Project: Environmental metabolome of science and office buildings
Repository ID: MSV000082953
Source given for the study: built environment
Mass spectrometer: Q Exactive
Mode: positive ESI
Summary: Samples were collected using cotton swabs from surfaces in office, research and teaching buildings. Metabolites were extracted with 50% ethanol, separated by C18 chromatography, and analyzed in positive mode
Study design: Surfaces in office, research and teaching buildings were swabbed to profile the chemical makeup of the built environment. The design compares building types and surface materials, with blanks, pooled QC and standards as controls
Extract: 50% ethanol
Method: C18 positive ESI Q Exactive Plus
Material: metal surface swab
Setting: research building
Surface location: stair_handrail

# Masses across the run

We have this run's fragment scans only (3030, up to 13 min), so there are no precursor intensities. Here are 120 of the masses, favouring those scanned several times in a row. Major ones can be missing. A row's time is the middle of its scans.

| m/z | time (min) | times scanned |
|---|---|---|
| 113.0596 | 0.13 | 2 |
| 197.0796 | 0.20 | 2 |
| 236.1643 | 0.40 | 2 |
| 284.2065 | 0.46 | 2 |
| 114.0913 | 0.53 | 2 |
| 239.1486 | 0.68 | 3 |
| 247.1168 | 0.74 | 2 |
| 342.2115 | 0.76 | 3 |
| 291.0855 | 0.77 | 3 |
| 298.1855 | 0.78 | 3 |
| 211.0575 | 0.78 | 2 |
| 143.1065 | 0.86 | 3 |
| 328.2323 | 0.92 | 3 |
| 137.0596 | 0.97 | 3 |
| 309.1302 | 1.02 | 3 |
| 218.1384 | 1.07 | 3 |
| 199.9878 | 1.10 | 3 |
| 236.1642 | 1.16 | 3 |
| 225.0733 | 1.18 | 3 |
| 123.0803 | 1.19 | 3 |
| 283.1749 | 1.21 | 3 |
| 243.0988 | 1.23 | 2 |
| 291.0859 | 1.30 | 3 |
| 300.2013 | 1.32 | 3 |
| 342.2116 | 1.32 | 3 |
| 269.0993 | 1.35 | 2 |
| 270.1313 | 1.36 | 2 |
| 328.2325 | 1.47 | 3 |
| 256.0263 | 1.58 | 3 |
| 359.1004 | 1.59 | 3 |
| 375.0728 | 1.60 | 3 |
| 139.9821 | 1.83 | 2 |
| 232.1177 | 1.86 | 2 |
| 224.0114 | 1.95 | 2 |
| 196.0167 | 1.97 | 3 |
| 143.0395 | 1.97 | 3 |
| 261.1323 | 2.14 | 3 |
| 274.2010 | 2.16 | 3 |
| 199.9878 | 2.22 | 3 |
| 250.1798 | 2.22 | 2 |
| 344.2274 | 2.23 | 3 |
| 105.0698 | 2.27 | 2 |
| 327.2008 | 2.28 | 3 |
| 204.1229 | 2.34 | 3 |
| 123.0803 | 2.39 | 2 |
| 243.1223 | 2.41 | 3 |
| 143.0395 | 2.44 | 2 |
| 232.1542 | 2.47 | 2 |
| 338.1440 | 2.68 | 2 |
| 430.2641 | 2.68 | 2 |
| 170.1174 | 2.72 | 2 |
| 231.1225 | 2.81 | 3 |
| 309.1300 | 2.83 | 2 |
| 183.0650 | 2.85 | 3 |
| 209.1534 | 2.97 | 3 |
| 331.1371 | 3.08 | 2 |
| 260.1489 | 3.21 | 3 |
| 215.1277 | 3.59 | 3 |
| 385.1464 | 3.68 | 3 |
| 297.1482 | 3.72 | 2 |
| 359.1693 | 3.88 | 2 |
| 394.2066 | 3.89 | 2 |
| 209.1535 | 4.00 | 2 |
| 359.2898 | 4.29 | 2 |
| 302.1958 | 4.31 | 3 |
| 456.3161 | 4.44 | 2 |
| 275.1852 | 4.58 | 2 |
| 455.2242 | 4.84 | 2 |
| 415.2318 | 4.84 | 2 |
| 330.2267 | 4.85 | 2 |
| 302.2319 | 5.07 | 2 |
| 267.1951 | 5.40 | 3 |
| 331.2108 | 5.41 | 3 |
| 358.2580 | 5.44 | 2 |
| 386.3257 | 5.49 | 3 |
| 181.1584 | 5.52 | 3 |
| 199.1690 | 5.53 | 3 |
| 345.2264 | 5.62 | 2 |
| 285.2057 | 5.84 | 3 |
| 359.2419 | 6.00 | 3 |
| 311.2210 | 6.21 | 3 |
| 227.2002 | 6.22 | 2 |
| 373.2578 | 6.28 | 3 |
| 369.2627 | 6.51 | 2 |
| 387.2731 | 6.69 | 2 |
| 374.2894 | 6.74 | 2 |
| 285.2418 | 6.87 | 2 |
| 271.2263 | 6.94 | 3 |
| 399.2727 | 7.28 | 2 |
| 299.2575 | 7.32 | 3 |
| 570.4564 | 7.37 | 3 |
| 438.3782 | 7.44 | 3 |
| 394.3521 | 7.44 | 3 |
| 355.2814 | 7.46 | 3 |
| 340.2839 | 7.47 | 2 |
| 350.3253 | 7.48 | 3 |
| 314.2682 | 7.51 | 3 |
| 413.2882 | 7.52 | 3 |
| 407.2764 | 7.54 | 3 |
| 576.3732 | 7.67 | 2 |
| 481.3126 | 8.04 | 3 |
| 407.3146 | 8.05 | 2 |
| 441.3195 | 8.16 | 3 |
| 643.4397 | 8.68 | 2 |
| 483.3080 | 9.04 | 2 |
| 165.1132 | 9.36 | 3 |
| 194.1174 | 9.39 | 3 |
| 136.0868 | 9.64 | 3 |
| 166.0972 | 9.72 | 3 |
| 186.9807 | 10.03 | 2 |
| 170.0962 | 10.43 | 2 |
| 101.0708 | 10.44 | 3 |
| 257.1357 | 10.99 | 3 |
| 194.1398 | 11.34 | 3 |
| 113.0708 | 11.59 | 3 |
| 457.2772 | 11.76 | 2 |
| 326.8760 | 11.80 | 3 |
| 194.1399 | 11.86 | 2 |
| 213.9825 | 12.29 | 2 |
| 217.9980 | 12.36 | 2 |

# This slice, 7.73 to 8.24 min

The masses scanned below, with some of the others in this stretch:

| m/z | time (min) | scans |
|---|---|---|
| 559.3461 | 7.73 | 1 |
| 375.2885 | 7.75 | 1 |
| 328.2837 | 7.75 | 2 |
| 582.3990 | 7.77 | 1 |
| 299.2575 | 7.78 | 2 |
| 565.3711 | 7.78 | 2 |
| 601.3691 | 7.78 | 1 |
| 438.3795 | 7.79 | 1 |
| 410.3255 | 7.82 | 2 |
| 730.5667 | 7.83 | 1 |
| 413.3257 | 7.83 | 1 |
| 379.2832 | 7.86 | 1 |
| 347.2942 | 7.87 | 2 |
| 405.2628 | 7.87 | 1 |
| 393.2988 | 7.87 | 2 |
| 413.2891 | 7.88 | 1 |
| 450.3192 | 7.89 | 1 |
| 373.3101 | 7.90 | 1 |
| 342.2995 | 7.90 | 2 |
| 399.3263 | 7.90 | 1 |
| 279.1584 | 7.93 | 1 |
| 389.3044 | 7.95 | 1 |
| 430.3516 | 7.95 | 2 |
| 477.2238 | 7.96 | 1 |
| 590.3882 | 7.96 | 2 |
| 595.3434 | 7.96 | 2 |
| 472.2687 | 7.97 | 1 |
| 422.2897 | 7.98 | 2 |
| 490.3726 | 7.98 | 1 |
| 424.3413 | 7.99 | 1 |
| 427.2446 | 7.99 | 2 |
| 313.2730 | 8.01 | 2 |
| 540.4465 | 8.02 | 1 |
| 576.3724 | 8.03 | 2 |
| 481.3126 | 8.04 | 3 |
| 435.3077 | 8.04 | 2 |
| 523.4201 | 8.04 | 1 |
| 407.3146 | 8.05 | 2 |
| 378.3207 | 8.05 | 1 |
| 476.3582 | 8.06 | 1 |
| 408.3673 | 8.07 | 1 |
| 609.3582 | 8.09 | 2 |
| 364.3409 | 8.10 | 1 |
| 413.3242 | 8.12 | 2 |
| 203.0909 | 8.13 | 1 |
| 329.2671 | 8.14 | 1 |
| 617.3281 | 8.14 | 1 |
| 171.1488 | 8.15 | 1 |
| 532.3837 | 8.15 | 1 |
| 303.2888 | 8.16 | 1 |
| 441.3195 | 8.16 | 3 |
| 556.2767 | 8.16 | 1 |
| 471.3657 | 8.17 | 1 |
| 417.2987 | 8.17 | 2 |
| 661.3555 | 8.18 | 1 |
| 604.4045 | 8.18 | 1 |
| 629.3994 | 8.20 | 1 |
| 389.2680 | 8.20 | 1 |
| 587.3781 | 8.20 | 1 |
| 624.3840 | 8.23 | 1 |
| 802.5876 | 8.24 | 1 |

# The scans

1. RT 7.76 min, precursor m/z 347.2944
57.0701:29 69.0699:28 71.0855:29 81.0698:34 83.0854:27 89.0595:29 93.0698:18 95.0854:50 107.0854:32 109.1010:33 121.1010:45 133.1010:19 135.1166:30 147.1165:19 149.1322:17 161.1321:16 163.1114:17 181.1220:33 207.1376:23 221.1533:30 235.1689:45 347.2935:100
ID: Composition C23H39O2+; not identified further. Confidence 1.00.
Peak assignments:
57.0701 C4H9+
69.0699 C5H9+
71.0855 C5H11+
81.0698 C6H9+
83.0854 C6H11+
93.0698 C7H9+
95.0854 C7H11+
107.0854 C8H11+
109.1010 C8H13+
121.1010 C9H13+
133.1010 C10H13+
135.1166 C10H15+
147.1165 C11H15+
149.1322 C11H17+ (C12H22O2 lost)
161.1321 C12H17+ (C11H22O2 lost)
163.1114 C11H15O+ (C12H24O lost)
181.1220 C11H17O2+ (C12H22 lost)
207.1376 C13H19O2+ (C10H20 lost)
221.1533 C14H21O2+ (C9H18 lost)
235.1689 C15H23O2+ (C8H16 lost)
347.2935 C23H39O2+ precursor

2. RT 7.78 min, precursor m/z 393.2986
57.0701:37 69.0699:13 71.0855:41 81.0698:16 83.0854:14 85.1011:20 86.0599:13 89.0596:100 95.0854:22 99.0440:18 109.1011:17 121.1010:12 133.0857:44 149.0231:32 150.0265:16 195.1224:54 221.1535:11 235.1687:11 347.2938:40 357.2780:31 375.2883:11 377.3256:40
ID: Best ion formula, uncertain: C22H42NaO4+. Confidence 0.80.
Peak assignments:
57.0701 C4H9+
69.0699 C5H9+
71.0855 C5H11+
81.0698 C6H9+
83.0854 C6H11+
85.1011 C6H13+
95.0854 C7H11+
99.0440 C5H7O2+
109.1011 C8H13+
121.1010 C9H13+

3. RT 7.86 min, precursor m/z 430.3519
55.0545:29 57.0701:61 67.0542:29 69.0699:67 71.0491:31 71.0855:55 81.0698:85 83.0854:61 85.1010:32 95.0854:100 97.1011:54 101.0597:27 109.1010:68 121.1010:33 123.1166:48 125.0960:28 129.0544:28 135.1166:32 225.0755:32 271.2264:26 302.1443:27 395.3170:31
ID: Best ion formula, uncertain: C24H48NO5+. Confidence 0.62.
Peak assignments:
55.0545 C4H7+
57.0701 C4H9+
67.0542 C5H7+
69.0699 C5H9+
71.0491 C4H7O+
71.0855 C5H11+
81.0698 C6H9+
83.0854 C6H11+
85.1010 C6H13+
95.0854 C7H11+
97.1011 C7H13+
101.0597 C5H9O2+
109.1010 C8H13+
121.1010 C9H13+
123.1166 C9H15+
125.0960 C8H13O+
129.0544 C6H9O3+
135.1166 C10H15+
271.2264 C16H31O3+ (C8H17NO2 lost)

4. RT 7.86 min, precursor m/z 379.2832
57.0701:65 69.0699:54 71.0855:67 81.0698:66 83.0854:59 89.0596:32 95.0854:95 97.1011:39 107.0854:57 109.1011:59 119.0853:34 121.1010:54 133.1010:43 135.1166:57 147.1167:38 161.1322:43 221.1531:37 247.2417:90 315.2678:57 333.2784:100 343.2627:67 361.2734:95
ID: Composition C23H39O4+; not identified further. Confidence 1.00.
Peak assignments:
57.0701 C4H9+
69.0699 C5H9+
71.0855 C5H11+
81.0698 C6H9+
83.0854 C6H11+
95.0854 C7H11+
97.1011 C7H13+
107.0854 C8H11+
109.1011 C8H13+
119.0853 C9H11+
121.1010 C9H13+
133.1010 C10H13+
135.1166 C10H15+
147.1167 C11H15+
161.1322 C12H17+
221.1531 C14H21O2+ (C9H18O2 lost)
247.2417 C18H31+ (C5H8O4 lost)
315.2678 C22H35O+ (CH2O2 + H2O lost)
333.2784 C22H37O2+ (CH2O2 lost)
343.2627 C23H35O2+ (2 H2O lost)
361.2734 C23H37O3+ (H2O lost)

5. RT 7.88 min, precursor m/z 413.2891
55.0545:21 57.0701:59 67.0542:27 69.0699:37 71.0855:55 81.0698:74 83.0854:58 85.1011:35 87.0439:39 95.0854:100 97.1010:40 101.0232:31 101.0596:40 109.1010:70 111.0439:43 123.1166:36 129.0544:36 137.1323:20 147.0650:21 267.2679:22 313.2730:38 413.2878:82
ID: Level 4: C23H41O6+.
Peak assignments:
55.0545 C4H7+
57.0701 C4H9+
67.0542 C5H7+
69.0699 C5H9+
71.0855 C5H11+
81.0698 C6H9+
83.0854 C6H11+
85.1011 C6H13+
87.0439 C4H7O2+
95.0854 C7H11+
97.1010 C7H13+
101.0232 C4H5O3+
101.0596 C5H9O2+
109.1010 C8H13+
111.0439 C6H7O2+
123.1166 C9H15+
129.0544 C6H9O3+
137.1323 C10H17+
147.0650 C6H11O4+
267.2679 C18H35O+ (C5H6O5 lost)
313.2730 C19H37O3+ (C4H4O3 lost)
413.2878 C23H41O6+ precursor

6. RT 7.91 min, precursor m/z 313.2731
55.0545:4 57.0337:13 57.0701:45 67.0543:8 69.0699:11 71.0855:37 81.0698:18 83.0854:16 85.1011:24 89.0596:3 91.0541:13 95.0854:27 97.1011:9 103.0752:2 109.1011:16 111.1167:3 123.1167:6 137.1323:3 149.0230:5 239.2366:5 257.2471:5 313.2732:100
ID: Composition C19H37O3+; not identified further. May be an in-source fragment. Confidence 1.00.
Peak assignments:
55.0545 C4H7+
57.0337 C3H5O+
57.0701 C4H9+
67.0543 C5H7+
69.0699 C5H9+
71.0855 C5H11+
81.0698 C6H9+
83.0854 C6H11+
85.1011 C6H13+
91.0541 C7H7+
95.0854 C7H11+
97.1011 C7H13+
103.0752 C5H11O2+
109.1011 C8H13+
111.1167 C8H15+
123.1167 C9H15+ (C10H22O3 lost)
137.1323 C10H17+ (C9H20O3 lost)
239.2366 C16H31O+ (C3H6O2 lost)
257.2471 C16H33O2+ (C3H4O lost)
313.2732 C19H37O3+ precursor

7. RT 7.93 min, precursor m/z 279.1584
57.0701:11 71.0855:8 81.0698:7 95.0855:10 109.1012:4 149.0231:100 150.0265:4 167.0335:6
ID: Level 3: C16H22O4 | [M+H]+ | Dibutyl phthalate or isomer | CCCCOC(=O)c1ccccc1C(=O)OCCCC The isomer Diisobutyl phthalate (CC(C)COC(=O)c1ccccc1C(=O)OCC(C)C) fits about as well.
Peak assignments:
81.0698 C6H9+ (C10H14O4 lost)
95.0855 C7H11+ (C9H12O4 lost)
109.1012 C8H13+ (C8H10O4 lost)
149.0231 C8H5O3+ (C8H18O lost)
167.0335 C8H7O4+ (C8H16 lost)

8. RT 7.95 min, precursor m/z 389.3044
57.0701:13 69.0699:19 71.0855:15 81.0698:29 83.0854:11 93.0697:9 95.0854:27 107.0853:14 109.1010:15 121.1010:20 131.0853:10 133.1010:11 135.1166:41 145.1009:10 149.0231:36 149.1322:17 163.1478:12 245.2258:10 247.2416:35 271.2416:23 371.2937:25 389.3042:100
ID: Composition C25H41O3+; not identified further. Confidence 1.00.
Peak assignments:
57.0701 C4H9+
69.0699 C5H9+
71.0855 C5H11+
81.0698 C6H9+
83.0854 C6H11+
93.0697 C7H9+
95.0854 C7H11+
107.0853 C8H11+
109.1010 C8H13+
121.1010 C9H13+
131.0853 C10H11+
133.1010 C10H13+
135.1166 C10H15+
145.1009 C11H13+
149.0231 C8H5O3+
149.1322 C11H17+
163.1478 C12H19+
245.2258 C18H29+ (C7H12O3 lost)
247.2416 C18H31+ (C7H10O3 lost)
271.2416 C20H31+ (C5H10O3 lost)
371.2937 C25H39O2+ (H2O lost)
389.3042 C25H41O3+ precursor

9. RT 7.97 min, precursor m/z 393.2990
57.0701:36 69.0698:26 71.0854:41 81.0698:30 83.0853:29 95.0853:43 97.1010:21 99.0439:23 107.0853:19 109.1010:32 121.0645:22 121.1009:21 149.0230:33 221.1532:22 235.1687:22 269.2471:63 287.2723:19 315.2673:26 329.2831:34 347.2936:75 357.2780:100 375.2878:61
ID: Composition C24H41O4+; not identified further. Confidence 0.99.
Peak assignments:
57.0701 C4H9+
69.0698 C5H9+
71.0854 C5H11+
81.0698 C6H9+
83.0853 C6H11+
95.0853 C7H11+
97.1010 C7H13+
99.0439 C5H7O2+
107.0853 C8H11+
109.1010 C8H13+
121.0645 C8H9O+
121.1009 C9H13+
149.0230 C8H5O3+
221.1532 C14H21O2+ (C10H20O2 lost)
235.1687 C15H23O2+ (C9H18O2 lost)
269.2471 C17H33O2+ (C7H8O2 lost)
287.2723 C21H35+ (C3H6O4 lost)
315.2673 C22H35O+ (C2H6O3 lost)
329.2831 C23H37O+ (CH2O2 + H2O lost)
347.2936 C23H39O2+ (CH2O2 lost)
357.2780 C24H37O2+ (2 H2O lost)
375.2878 C24H39O3+ (H2O lost)

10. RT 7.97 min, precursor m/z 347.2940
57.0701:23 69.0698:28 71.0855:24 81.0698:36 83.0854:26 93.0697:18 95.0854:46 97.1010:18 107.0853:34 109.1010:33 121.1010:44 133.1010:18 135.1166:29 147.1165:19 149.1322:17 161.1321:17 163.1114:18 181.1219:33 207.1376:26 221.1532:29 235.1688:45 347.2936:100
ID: Composition C23H39O2+; not identified further. Confidence 1.00.
Peak assignments:
57.0701 C4H9+
69.0698 C5H9+
71.0855 C5H11+
81.0698 C6H9+
83.0854 C6H11+
93.0697 C7H9+
95.0854 C7H11+
97.1010 C7H13+
107.0853 C8H11+
109.1010 C8H13+
121.1010 C9H13+
133.1010 C10H13+
135.1166 C10H15+
147.1165 C11H15+
149.1322 C11H17+ (C12H22O2 lost)
161.1321 C12H17+ (C11H22O2 lost)
163.1114 C11H15O+ (C12H24O lost)
181.1219 C11H17O2+ (C12H22 lost)
207.1376 C13H19O2+ (C10H20 lost)
221.1532 C14H21O2+ (C9H18 lost)
235.1688 C15H23O2+ (C8H16 lost)
347.2936 C23H39O2+ precursor

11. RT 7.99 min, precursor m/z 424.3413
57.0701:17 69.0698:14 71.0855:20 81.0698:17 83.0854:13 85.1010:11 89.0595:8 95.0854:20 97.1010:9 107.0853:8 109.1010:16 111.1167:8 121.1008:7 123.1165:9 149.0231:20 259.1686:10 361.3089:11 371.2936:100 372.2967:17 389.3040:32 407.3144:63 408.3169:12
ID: Likely formula C25H42O4 ([M+NH4]+, ion C25H46NO4+). Confidence 1.00.
Peak assignments:
57.0701 C4H9+
69.0698 C5H9+
71.0855 C5H11+
81.0698 C6H9+
83.0854 C6H11+
85.1010 C6H13+
95.0854 C7H11+
97.1010 C7H13+
107.0853 C8H11+
109.1010 C8H13+
111.1167 C8H15+
121.1008 C9H13+
123.1165 C9H15+
149.0231 C8H5O3+
361.3089 C24H41O2+ (CH5NO2 lost)
371.2936 C25H39O2+ (2 H2O + NH3 lost)
389.3040 C25H41O3+ (H2O + NH3 lost)
407.3144 C25H43O4+ (NH3 lost)

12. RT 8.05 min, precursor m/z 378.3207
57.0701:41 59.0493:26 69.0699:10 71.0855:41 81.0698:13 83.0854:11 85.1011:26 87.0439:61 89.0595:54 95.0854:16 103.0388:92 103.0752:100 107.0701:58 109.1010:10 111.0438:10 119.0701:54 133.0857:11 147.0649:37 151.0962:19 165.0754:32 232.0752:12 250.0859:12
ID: Likely formula C20H40O5 ([M+NH4]+, ion C20H44NO5+). Confidence 0.91.
Possible structures for C20H40O5 [M+NH4]+ (probability):
21% 2-[2-(2-tetradecoxyethoxy)ethoxy]acetic acid, CCCCCCCCCCCCCCOCCOCCOCC(=O)O
79% something else
Peak assignments:
57.0701 C4H9+
59.0493 C3H7O+
69.0699 C5H9+
71.0855 C5H11+
81.0698 C6H9+
83.0854 C6H11+
85.1011 C6H13+
87.0439 C4H7O2+
95.0854 C7H11+
103.0388 C4H7O3+
103.0752 C5H11O2+
107.0701 C4H11O3+
109.1010 C8H13+
111.0438 C6H7O2+
119.0701 C5H11O3+
147.0649 C6H11O4+
151.0962 C6H15O4+
165.0754 C6H13O5+

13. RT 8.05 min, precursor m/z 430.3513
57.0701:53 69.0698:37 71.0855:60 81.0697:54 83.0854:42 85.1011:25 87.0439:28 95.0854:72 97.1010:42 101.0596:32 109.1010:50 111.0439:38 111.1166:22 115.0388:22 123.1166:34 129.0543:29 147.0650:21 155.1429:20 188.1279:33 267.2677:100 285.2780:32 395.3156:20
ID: Composition C24H48NO5+; not identified further. Confidence 0.97.
Peak assignments:
57.0701 C4H9+
69.0698 C5H9+
71.0855 C5H11+
81.0697 C6H9+
83.0854 C6H11+
85.1011 C6H13+
87.0439 C4H7O2+
95.0854 C7H11+
97.1010 C7H13+
101.0596 C5H9O2+
109.1010 C8H13+
111.0439 C6H7O2+
111.1166 C8H15+
115.0388 C5H7O3+
123.1166 C9H15+
129.0543 C6H9O3+
147.0650 C6H11O4+
155.1429 C10H19O+
188.1279 C9H18NO3+
267.2677 C18H35O+ (C6H13NO4 lost)
285.2780 C18H37O2+ (C6H11NO3 lost)
395.3156 C24H43O4+ (H2O + NH3 lost)

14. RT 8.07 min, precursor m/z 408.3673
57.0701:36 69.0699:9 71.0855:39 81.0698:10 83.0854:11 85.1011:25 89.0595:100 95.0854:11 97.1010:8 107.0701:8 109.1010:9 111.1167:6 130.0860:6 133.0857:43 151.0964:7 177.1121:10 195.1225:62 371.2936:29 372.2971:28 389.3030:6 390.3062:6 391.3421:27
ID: [M+NH4]+ of C22H46O5; a weak lead is 2-[2-[2-(2-tetradecoxyethoxy)ethoxy]ethoxy]ethanol, CCCCCCCCCCCCCCOCCOCCOCCOCCO or something close to it. Confidence 0.66.
Peak assignments:
57.0701 C4H9+
69.0699 C5H9+
71.0855 C5H11+
81.0698 C6H9+
83.0854 C6H11+
85.1011 C6H13+
95.0854 C7H11+
97.1010 C7H13+
107.0701 C4H11O3+
109.1010 C8H13+
111.1167 C8H15+
151.0964 C6H15O4+
195.1225 C8H19O5+
391.3421 C22H47O5+ (NH3 lost)

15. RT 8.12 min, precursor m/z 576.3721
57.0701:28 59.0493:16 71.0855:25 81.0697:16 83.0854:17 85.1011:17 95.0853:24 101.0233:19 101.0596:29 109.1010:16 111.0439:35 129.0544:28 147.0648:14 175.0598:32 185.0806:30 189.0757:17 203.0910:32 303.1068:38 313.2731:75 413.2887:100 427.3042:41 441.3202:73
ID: Best ion formula, uncertain: C29H54NO10+.
Peak assignments:
57.0701 C4H9+
59.0493 C3H7O+
71.0855 C5H11+
81.0697 C6H9+
83.0854 C6H11+
85.1011 C6H13+
95.0853 C7H11+
101.0233 C4H5O3+
101.0596 C5H9O2+
109.1010 C8H13+
111.0439 C6H7O2+
129.0544 C6H9O3+
147.0648 C6H11O4+
175.0598 C7H11O5+
185.0806 C9H13O4+
189.0757 C8H13O5+
203.0910 C9H15O5+
303.1068 C13H19O8+
313.2731 C19H37O3+
413.2887 C23H41O6+ (C6H13NO4 lost)
427.3042 C24H43O6+ (C5H11NO4 lost)
441.3202 C25H45O6+ (C4H9NO4 lost)

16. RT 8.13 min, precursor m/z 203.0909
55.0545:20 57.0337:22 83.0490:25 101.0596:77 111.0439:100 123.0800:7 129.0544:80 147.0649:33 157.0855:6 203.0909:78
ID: Composition C9H15O5+; not identified further. Confidence 1.00.
Peak assignments:
55.0545 C4H7+ (C5H8O5 lost)
57.0337 C3H5O+ (C6H10O4 lost)
83.0490 C5H7O+ (C4H8O4 lost)
101.0596 C5H9O2+ (C4H6O3 lost)
111.0439 C6H7O2+ (C3H8O3 lost)
123.0800 C8H11O+ (CH4O4 lost)
129.0544 C6H9O3+ (C3H6O2 lost)
147.0649 C6H11O4+ (C3H4O lost)
157.0855 C8H13O3+ (CH2O2 lost)
203.0909 C9H15O5+ precursor

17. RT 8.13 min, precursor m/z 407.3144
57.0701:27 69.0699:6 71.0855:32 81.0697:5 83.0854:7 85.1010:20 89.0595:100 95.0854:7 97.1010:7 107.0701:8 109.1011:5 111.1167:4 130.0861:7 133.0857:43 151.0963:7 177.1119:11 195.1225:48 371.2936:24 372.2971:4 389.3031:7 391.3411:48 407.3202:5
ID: Comes out with scan 11, and the two masses fit one molecule, C25H42O4, as [M+NH4]+ there and [M+H]+ here. That would make the ion C25H43O4+.
Peak assignments:
57.0701 C4H9+
69.0699 C5H9+
71.0855 C5H11+
81.0697 C6H9+
83.0854 C6H11+
85.1010 C6H13+
95.0854 C7H11+
97.1010 C7H13+
107.0701 C4H11O3+
109.1011 C8H13+
111.1167 C8H15+
151.0963 C6H15O4+
371.2936 C25H39O2+ (2 H2O lost)
389.3031 C25H41O3+ (H2O lost)

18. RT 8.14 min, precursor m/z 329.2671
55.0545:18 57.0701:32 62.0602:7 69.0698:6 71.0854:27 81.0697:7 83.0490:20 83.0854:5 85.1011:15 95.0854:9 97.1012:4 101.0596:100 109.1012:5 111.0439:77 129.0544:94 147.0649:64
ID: Likely formula C19H36O4 ([M+H]+, ion C19H37O4+). Confidence 0.96. Likely class: Fatty Acyls.
Peak assignments:
55.0545 C4H7+
57.0701 C4H9+
69.0698 C5H9+
71.0854 C5H11+
81.0697 C6H9+
83.0490 C5H7O+
83.0854 C6H11+
85.1011 C6H13+
95.0854 C7H11+
97.1012 C7H13+
101.0596 C5H9O2+
109.1012 C8H13+
111.0439 C6H7O2+
129.0544 C6H9O3+
147.0649 C6H11O4+ (C13H26 lost)

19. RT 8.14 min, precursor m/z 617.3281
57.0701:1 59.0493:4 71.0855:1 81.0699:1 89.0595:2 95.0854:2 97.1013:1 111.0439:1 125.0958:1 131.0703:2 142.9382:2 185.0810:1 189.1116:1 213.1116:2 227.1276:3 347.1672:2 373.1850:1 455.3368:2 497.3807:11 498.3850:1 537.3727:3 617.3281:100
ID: Losses from the precursor: SO3 to 537.3727. Fragments with one fitting formula: 131.0703 C6H11O3+, 125.0958 C8H13O+, 111.0439 C6H7O2+, 97.1013 C7H13+, 95.0854 C7H11+, 89.0595 C4H9O2+, 81.0699 C6H9+, 71.0855 C5H11+, 59.0493 C3H7O+, 57.0701 C4H9+.

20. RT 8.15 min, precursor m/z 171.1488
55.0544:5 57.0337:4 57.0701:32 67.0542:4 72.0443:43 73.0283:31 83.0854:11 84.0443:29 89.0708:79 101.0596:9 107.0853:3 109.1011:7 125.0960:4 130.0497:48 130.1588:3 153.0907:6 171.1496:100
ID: [M+H]+ of C9H18N2O; a weak lead is 3-Cyclohexyl-1,1-dimethylurea, CN(C)C(=O)NC1CCCCC1 or something close to it. Confidence 0.50.
Possible structures for C9H18N2O [M+H]+ (probability):
26% 3-Cyclohexyl-1,1-dimethylurea, CN(C)C(=O)NC1CCCCC1
74% something else
Peak assignments:
55.0544 C4H7+ (C5H12N2O lost)
57.0337 C3H5O+ (C6H14N2 lost)
57.0701 C4H9+ (C5H10N2O lost)
67.0542 C5H7+ (C4H12N2O lost)
72.0443 C3H6NO+ (C6H13N lost)
83.0854 C6H11+ (C3H8N2O lost)
84.0443 C4H6NO+ (C5H13N lost)
89.0708 C3H9N2O+ (C6H10 lost)
107.0853 C8H11+
109.1011 C8H13+ (CH6N2O lost)
125.0960 C8H13O+ (CH6N2 lost)
171.1496 C9H19N2O+ precursor

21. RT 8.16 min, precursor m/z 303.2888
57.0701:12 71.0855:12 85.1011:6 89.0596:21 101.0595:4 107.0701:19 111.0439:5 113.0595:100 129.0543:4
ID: Likely formula C18H38O3 ([M+H]+, ion C18H39O3+).

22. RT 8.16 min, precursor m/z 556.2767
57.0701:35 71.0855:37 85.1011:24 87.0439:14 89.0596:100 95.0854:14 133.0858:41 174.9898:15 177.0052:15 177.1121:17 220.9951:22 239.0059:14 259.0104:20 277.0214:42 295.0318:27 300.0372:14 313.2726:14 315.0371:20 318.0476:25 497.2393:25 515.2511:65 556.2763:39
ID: Tentative formulas, best first: C24H46NO11S+, score 0.40. Fragments with one fitting formula: 133.0858 C6H13O3+, 95.0854 C7H11+, 89.0596 C4H9O2+, 87.0439 C4H7O2+, 85.1011 C6H13+, 71.0855 C5H11+, 57.0701 C4H9+.

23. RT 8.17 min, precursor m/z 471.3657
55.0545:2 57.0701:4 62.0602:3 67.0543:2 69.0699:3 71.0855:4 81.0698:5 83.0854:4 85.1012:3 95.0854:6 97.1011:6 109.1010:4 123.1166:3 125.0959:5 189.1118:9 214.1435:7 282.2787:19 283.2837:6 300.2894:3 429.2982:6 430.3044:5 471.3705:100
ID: Fragments with one fitting formula: 125.0959 C8H13O+, 123.1166 C9H15+, 109.1010 C8H13+, 97.1011 C7H13+, 95.0854 C7H11+, 85.1012 C6H13+, 83.0854 C6H11+, 81.0698 C6H9+, 71.0855 C5H11+, 69.0699 C5H9+, 67.0543 C5H7+, 62.0602 C2H8NO+, 57.0701 C4H9+, 55.0545 C4H7+.

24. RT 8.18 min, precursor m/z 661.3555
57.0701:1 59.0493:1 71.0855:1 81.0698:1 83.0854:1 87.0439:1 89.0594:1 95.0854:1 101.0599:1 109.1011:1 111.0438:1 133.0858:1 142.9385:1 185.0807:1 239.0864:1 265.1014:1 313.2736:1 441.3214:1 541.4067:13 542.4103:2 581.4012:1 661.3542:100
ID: Fragments with one fitting formula: 133.0858 C6H13O3+, 111.0438 C6H7O2+, 109.1011 C8H13+, 101.0599 C5H9O2+, 95.0854 C7H11+, 89.0594 C4H9O2+, 87.0439 C4H7O2+, 83.0854 C6H11+, 81.0698 C6H9+, 71.0855 C5H11+, 59.0493 C3H7O+, 57.0701 C4H9+.

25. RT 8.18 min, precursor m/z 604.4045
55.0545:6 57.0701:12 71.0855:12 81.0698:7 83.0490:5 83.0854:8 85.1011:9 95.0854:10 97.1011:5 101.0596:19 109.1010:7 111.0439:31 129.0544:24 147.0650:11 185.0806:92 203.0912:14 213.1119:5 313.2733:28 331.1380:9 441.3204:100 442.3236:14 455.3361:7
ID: Best ion formula, uncertain: C31H58NO10+.
Peak assignments:
55.0545 C4H7+
57.0701 C4H9+
71.0855 C5H11+
81.0698 C6H9+
83.0490 C5H7O+
83.0854 C6H11+
85.1011 C6H13+
95.0854 C7H11+
97.1011 C7H13+
101.0596 C5H9O2+
109.1010 C8H13+
111.0439 C6H7O2+
129.0544 C6H9O3+
147.0650 C6H11O4+
185.0806 C9H13O4+
203.0912 C9H15O5+
213.1119 C11H17O4+
313.2733 C19H37O3+
331.1380 C15H23O8+
441.3204 C25H45O6+ (C6H13NO4 lost)
455.3361 C26H47O6+ (C5H11NO4 lost)

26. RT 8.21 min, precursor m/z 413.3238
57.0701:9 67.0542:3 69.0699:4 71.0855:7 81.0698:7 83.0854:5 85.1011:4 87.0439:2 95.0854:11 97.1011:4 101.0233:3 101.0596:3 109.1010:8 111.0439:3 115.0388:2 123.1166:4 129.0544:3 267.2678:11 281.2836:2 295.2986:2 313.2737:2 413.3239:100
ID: Elutes with scan 14, and together they fit one molecule, C22H46O5, as [M+NH4]+ there and [M+Na]+ here. Going by this scan only: Best ion formula, uncertain: C24H45O5+. Another ion of the same compound would help confirm this. Confidence 0.66.
Peak assignments:
57.0701 C4H9+
67.0542 C5H7+
69.0699 C5H9+
71.0855 C5H11+
81.0698 C6H9+
83.0854 C6H11+
85.1011 C6H13+
87.0439 C4H7O2+
95.0854 C7H11+
97.1011 C7H13+
101.0233 C4H5O3+
101.0596 C5H9O2+
109.1010 C8H13+
111.0439 C6H7O2+
115.0388 C5H7O3+
123.1166 C9H15+
129.0544 C6H9O3+
267.2678 C18H35O+ (C6H10O4 lost)
281.2836 C19H37O+ (C5H8O4 lost)
295.2986 C20H39O+ (C4H6O4 lost)
313.2737 C19H37O3+ (C5H8O2 lost)
413.3239 C24H45O5+ precursor

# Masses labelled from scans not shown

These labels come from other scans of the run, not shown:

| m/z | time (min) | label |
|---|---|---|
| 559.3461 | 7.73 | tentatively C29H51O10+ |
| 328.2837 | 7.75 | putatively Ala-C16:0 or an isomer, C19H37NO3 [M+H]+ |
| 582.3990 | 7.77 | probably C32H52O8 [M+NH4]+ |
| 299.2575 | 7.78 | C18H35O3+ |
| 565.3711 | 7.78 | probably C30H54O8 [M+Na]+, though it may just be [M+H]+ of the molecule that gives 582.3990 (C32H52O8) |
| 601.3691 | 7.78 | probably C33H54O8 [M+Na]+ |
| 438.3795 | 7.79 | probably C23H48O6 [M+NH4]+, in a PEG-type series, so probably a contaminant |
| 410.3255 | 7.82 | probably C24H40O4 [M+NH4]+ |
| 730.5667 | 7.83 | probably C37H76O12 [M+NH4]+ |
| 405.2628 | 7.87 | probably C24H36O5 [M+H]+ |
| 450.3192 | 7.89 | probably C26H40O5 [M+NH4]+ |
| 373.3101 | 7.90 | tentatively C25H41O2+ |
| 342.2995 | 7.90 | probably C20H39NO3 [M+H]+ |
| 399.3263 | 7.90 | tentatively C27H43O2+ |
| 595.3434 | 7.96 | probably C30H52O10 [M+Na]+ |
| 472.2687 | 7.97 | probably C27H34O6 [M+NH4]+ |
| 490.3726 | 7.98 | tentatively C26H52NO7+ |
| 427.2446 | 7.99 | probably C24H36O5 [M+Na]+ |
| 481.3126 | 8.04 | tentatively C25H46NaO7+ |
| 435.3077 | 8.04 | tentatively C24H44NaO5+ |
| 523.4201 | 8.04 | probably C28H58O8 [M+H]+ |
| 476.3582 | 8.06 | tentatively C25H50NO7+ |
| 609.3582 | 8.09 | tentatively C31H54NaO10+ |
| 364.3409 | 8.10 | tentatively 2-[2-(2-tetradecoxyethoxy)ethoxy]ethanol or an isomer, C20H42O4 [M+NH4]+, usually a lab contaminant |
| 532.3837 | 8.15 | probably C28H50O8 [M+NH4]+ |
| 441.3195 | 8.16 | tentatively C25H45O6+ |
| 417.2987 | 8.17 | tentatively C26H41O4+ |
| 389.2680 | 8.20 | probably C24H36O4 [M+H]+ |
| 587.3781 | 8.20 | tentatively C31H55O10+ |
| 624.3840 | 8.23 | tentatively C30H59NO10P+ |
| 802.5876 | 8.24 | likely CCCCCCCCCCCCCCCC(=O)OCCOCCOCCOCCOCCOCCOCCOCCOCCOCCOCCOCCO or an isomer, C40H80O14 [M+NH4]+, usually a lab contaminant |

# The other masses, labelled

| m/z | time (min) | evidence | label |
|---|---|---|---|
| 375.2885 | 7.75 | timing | probably [M+H-H2O]+ of the molecule that gives 410.3255 (C24H40O4) |
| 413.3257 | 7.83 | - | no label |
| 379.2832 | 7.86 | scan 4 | C23H39O4+ |
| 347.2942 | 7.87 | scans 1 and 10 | C23H39O2+ |
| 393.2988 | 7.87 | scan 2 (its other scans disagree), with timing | tentatively C22H42NaO4+, though it may just be [M+H]+ of the molecule that gives 410.3255 (C24H40O4) |
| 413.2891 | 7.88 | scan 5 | C23H41O6+ |
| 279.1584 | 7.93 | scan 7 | tentatively Dibutyl phthalate or an isomer, C16H22O4 [M+H]+, usually a lab contaminant |
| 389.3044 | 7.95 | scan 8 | C25H41O3+ |
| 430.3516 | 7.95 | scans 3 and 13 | tentatively C24H48NO5+ |
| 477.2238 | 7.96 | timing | probably [M+Na]+ of the molecule that gives 472.2687 (C27H34O6) |
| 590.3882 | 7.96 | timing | probably [M+NH4]+ of the molecule that gives 595.3434 (C30H52O10) |
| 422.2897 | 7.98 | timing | probably [M+NH4]+ of the molecule that gives 427.2446 (C24H36O5) |
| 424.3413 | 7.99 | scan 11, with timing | probably [M+NH4]+ of the molecule that gives 407.3146 (C25H42O4) |
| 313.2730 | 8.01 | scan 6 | C19H37O3+ |
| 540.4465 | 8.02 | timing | probably [M+NH4]+ of the molecule that gives 523.4201 (C28H58O8) |
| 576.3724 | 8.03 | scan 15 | tentatively C29H54NO10+ |
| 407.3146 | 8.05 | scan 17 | probably C25H42O4 [M+H]+ |
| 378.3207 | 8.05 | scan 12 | probably C20H40O5 [M+NH4]+ |
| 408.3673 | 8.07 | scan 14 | tentatively 2-[2-[2-(2-tetradecoxyethoxy)ethoxy]ethoxy]ethanol or an isomer, C22H46O5 [M+NH4]+, usually a lab contaminant |
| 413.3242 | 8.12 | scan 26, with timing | tentatively C24H45O5+, though it may just be [M+Na]+ of the molecule that gives 408.3673 (C22H46O5), usually a lab contaminant |
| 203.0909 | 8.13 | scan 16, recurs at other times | C9H15O5+ (perhaps background, or a peak's tail) |
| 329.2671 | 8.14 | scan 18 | probably C19H36O4 [M+H]+ |
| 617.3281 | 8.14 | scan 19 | no label |
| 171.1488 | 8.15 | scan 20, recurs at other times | tentatively 3-Cyclohexyl-1,1-dimethylurea or an isomer, C9H18N2O [M+H]+ (perhaps background, or a peak's tail) |
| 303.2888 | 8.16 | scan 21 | probably C18H38O3 [M+H]+ |
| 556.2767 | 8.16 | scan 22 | no label |
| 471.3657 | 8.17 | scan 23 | no label |
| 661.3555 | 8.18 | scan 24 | no label |
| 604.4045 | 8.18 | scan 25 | tentatively C31H58NO10+ |
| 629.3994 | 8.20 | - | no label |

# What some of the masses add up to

- At 7.82 min, 2 masses probably come from one molecule, C24H40O4: 410.3255 [M+NH4]+ and 375.2885 [M+H-H2O]+.
- At 7.96 min, 2 masses probably come from one molecule, C30H52O10: 595.3434 [M+Na]+ and 590.3882 [M+NH4]+.
- At 7.97 min, 2 masses probably come from one molecule, C27H34O6: 472.2687 [M+NH4]+ and 477.2238 [M+Na]+.
- At 7.99 min, 2 masses probably come from one molecule, C24H36O5: 427.2446 [M+Na]+ and 422.2897 [M+NH4]+.
- At 8.04 min, 2 masses probably come from one molecule, C28H58O8: 523.4201 [M+H]+ and 540.4465 [M+NH4]+.
- At 8.05 min, 2 masses probably come from one molecule, C25H42O4: 407.3146 [M+H]+ and 424.3413 [M+NH4]+.